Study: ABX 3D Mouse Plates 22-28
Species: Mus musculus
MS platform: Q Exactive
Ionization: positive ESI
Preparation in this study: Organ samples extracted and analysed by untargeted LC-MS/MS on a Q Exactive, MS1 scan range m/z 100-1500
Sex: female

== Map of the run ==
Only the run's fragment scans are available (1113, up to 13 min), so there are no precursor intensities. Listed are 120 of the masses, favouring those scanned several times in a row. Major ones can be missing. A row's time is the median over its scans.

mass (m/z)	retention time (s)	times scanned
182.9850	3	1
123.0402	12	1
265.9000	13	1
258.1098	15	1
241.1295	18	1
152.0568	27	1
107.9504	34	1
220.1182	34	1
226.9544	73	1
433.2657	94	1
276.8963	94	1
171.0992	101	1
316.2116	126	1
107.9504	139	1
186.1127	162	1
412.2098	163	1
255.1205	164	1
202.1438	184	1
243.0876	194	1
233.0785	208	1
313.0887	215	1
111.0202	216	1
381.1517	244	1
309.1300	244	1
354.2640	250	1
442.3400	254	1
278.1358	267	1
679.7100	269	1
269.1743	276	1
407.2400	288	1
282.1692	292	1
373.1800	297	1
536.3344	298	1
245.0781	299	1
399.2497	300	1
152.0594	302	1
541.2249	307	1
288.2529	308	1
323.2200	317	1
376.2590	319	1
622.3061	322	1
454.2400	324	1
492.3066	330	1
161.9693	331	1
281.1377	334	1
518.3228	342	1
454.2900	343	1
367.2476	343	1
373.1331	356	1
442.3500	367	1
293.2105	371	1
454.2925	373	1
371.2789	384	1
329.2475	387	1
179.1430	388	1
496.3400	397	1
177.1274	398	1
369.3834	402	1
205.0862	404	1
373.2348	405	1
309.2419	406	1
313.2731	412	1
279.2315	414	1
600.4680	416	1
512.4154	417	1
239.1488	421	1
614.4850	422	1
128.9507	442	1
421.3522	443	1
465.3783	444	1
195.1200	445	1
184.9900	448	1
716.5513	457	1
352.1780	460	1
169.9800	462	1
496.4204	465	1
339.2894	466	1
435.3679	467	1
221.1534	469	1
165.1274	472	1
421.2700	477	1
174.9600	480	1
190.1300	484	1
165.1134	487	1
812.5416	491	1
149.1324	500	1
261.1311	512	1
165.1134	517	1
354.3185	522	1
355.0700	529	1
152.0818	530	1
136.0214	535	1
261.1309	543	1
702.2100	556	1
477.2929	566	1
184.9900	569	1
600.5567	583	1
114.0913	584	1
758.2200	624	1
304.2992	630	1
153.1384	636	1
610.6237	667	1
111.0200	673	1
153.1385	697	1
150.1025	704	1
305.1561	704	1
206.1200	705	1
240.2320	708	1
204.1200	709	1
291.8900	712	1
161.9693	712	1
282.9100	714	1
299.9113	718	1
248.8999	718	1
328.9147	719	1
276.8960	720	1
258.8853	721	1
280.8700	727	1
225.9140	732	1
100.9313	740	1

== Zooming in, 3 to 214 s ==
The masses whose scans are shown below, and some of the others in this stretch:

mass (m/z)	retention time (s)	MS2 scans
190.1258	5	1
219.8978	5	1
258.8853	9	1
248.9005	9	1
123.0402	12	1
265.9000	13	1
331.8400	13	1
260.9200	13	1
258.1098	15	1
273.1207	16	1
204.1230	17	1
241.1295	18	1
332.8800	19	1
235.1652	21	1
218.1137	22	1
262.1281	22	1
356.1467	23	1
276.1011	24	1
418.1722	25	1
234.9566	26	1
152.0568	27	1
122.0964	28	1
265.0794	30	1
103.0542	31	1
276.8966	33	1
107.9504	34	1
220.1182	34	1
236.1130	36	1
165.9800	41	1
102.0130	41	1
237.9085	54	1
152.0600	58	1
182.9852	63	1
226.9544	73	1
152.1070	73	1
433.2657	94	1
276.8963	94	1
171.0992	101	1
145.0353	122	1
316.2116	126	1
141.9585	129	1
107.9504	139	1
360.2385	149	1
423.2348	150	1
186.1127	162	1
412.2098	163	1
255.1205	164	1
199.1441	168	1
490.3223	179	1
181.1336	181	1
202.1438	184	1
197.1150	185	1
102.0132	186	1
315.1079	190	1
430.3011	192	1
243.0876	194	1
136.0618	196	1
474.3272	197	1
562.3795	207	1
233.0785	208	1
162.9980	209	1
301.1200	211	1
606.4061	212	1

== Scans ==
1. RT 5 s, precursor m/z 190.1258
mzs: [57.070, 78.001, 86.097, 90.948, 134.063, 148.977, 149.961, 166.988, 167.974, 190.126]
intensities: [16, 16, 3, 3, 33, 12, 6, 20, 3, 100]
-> C9H20NOS+; most likely C9H19NOS as [M+H]+. No structure assigned. Estimated probability 0.72.

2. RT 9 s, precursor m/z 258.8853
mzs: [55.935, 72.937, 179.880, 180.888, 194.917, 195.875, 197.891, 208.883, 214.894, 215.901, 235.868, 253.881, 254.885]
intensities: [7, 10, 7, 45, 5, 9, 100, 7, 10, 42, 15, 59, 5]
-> Likely inorganic or metal-containing ion. Estimated probability 0.80.

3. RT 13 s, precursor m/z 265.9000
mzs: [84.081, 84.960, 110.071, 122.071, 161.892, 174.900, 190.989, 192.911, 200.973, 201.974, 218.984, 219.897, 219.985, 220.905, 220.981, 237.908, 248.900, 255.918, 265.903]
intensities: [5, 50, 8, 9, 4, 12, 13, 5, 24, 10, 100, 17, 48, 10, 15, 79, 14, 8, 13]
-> Likely inorganic or metal-containing ion. Estimated probability 0.80.

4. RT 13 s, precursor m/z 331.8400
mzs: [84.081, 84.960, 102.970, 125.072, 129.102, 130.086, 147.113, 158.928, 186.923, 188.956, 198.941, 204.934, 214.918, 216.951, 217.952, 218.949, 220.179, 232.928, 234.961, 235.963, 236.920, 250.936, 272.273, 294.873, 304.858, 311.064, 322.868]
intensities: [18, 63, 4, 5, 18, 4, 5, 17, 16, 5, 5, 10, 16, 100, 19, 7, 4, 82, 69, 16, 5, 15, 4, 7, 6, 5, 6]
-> Likely inorganic or metal-containing ion. Estimated probability 0.80.

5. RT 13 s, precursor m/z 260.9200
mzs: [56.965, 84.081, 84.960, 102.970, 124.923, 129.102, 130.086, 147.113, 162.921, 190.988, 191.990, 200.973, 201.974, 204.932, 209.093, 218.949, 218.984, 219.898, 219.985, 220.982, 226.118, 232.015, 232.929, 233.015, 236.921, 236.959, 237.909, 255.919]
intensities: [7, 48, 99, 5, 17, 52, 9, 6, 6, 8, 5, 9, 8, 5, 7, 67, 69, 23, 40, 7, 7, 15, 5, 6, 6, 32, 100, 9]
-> Likely inorganic or metal-containing ion. Estimated probability 0.80.

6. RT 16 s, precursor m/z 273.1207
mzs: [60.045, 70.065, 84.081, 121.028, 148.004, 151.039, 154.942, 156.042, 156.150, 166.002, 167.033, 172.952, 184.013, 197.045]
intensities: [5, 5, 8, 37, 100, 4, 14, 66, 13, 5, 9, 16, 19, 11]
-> Best ion formula, uncertain: C10H22KN2O4+. This ion alone may not settle the call. Estimated probability 0.89.

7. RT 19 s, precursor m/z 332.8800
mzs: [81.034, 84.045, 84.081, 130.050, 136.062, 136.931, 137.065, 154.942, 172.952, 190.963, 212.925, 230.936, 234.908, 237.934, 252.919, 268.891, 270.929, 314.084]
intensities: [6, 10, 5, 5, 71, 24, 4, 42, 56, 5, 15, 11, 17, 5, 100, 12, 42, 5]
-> Best ion formula, uncertain: C10H6Cl5O2+. Some main peaks are unassigned, so the spectrum may be mixed.

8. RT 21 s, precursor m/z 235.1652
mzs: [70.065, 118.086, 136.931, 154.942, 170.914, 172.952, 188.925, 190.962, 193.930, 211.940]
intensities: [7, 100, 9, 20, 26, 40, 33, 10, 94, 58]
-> The ion is C10H23N2O4+. Some main peaks are unassigned, so the spectrum may be mixed.

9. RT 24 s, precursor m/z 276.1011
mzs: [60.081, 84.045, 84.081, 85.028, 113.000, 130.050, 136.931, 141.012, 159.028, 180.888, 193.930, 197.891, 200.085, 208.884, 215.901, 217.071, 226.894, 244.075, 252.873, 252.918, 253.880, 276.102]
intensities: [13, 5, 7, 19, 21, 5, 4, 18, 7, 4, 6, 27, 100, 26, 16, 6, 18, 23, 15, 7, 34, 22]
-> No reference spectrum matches. No formula scored well. Precursor loses CH4O to 244.075. Fragments with one fitting formula: 85.028 C4H5O2+, 84.081 C5H10N+, 60.081 C3H10N+. Often a marker: 85.028 (the acylcarnitine marker); isomers are possible.

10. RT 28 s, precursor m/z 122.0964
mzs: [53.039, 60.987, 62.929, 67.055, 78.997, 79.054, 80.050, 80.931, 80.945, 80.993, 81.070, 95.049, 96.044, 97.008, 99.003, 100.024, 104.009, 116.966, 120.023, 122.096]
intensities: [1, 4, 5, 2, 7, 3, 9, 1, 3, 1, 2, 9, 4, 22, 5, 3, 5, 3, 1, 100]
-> The ion is C8H12N+.

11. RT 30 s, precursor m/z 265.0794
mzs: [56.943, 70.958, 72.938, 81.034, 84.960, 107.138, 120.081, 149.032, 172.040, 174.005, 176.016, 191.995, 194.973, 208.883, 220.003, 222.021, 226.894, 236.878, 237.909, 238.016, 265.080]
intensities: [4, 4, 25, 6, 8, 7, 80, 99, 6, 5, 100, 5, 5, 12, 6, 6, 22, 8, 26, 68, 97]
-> The ion is C10H14N2NaO5+.

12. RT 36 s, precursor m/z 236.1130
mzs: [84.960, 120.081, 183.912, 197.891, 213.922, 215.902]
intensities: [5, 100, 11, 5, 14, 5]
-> Best ion formula, uncertain: C9H18NO6+. This ion alone may not settle the call. Estimated probability 0.81.

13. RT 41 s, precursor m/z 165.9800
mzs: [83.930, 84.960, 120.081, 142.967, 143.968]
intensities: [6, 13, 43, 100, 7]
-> Likely inorganic or metal-containing ion. Estimated probability 0.80.

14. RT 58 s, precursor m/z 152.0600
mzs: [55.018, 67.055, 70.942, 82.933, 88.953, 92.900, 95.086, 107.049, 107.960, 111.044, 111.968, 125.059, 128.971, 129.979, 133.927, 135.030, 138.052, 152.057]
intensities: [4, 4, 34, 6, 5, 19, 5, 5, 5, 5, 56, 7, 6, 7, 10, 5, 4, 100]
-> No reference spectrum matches. No formula scored well. Fragments with one fitting formula: 111.044 C6H7O2+.

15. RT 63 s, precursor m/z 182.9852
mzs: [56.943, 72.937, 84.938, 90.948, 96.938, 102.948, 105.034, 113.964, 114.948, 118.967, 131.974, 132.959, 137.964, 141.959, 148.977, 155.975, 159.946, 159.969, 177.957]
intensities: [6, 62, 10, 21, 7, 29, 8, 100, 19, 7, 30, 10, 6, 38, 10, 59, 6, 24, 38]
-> Likely inorganic or metal-containing ion. Estimated probability 0.80.

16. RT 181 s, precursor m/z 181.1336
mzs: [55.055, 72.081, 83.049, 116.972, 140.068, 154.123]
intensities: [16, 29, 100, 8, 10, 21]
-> C10H17N2O+; most likely C10H16N2O as [M+H]+. No structure assigned. Estimated probability 0.72.

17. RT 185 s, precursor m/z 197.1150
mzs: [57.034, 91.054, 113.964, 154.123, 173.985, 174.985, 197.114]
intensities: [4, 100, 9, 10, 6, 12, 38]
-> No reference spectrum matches. No formula scored well.

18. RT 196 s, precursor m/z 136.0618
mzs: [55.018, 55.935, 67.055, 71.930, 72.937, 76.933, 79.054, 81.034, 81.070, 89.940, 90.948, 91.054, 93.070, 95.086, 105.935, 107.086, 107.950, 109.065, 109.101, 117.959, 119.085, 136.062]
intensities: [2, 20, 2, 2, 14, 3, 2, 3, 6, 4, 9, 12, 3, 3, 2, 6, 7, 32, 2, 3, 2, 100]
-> Best ion formula, uncertain: C5H6N5+. This spectrum alone may not be enough to confirm it.

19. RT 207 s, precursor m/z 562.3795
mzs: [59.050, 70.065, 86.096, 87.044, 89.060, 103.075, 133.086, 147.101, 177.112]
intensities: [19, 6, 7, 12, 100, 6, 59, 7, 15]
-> C25H56NO12+; most likely C25H52O12 as [M+NH4]+. No structure assigned. Estimated probability 0.98. Likely class: Organooxygen compounds.
Structure candidates for C25H52O12 [M+NH4]+, most likely first:
- CC(C)OCCOCCOCCOCCOCCOCCOCCOCCOCCOCCOCCO, p=6%
- CCOCCOCCOCCOCCOCCOCCOCCOCCOCCOCCOCCOC, p=5%
- CC(COCCOCCOCCOCCOCCO)OCC(C)OCC(C)OCCOCCOCCO (in silico), p=4%
- something else, p=85%

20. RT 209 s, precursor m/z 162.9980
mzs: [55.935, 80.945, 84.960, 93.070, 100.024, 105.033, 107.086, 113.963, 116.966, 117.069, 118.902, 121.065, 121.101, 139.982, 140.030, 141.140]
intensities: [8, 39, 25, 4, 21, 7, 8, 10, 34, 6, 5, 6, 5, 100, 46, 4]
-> Likely inorganic or metal-containing ion. Estimated probability 0.80.

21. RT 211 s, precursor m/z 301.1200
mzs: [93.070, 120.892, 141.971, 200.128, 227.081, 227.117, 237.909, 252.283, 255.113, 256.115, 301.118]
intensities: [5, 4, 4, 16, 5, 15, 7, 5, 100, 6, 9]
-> C16H17N2O4+; most likely C16H16N2O4 as [M+H]+. No structure assigned. Estimated probability 0.93.

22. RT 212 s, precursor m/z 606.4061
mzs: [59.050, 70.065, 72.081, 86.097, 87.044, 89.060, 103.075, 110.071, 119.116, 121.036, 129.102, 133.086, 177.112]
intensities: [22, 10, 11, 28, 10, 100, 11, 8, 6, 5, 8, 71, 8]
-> Best ion formula, uncertain: C27H60NO13+. Estimated probability 0.54.

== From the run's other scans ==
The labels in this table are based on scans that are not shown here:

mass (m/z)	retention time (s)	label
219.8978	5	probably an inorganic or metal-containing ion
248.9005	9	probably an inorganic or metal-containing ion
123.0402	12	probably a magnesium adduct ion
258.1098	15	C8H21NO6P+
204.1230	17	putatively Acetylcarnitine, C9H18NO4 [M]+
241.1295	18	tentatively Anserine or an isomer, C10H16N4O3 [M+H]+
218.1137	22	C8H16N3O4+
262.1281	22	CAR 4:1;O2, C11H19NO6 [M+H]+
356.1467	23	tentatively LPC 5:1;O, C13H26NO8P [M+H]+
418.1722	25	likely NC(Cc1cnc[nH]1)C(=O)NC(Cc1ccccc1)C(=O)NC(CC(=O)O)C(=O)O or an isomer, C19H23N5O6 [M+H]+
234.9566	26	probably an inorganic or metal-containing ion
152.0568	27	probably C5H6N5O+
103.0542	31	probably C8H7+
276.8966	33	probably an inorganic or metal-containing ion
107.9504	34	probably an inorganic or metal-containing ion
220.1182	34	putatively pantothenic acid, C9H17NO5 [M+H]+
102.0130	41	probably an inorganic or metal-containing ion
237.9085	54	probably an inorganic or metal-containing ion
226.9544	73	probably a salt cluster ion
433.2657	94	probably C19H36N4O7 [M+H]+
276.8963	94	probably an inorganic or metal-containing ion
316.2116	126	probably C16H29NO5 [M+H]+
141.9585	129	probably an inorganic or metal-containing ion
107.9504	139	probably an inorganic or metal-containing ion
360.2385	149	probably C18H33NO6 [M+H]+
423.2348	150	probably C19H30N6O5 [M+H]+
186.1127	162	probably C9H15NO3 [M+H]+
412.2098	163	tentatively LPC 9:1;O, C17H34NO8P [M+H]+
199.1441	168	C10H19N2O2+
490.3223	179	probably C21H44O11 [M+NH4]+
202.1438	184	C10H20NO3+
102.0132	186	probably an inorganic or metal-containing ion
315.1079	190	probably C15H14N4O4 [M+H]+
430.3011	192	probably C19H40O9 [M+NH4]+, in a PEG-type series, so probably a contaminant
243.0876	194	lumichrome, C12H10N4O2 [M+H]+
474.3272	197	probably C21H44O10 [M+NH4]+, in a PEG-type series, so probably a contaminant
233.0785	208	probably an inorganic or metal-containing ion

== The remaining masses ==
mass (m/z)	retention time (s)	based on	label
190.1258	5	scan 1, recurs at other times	probably C9H19NOS [M+H]+ (perhaps background, or a peak's tail)
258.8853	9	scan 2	probably an inorganic or metal-containing ion
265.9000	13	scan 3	probably an inorganic or metal-containing ion
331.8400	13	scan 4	probably an inorganic or metal-containing ion
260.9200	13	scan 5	probably an inorganic or metal-containing ion
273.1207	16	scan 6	tentatively C10H22KN2O4+
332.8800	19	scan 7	tentatively C10H6Cl5O2+ (the spectrum may be mixed)
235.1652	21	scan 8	probably C10H23N2O4+ (the spectrum may be mixed)
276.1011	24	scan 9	unlabelled
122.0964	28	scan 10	probably C8H12N+
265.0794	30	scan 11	probably C10H14N2NaO5+
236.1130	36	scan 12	tentatively C9H18NO6+
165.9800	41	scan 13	probably an inorganic or metal-containing ion
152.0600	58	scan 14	unlabelled
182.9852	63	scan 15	probably an inorganic or metal-containing ion
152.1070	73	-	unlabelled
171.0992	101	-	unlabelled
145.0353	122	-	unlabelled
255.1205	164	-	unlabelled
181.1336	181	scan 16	probably C10H16N2O [M+H]+
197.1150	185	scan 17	unlabelled
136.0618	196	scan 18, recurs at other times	tentatively C5H6N5+ (perhaps background, or a peak's tail)
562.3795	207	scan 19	probably C25H52O12 [M+NH4]+, in a PEG-type series, so probably a contaminant
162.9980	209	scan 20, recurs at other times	probably an inorganic or metal-containing ion (perhaps background, or a peak's tail)
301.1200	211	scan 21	probably C16H16N2O4 [M+H]+
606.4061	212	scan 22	tentatively C27H60NO13+, in a PEG-type series, so probably a contaminant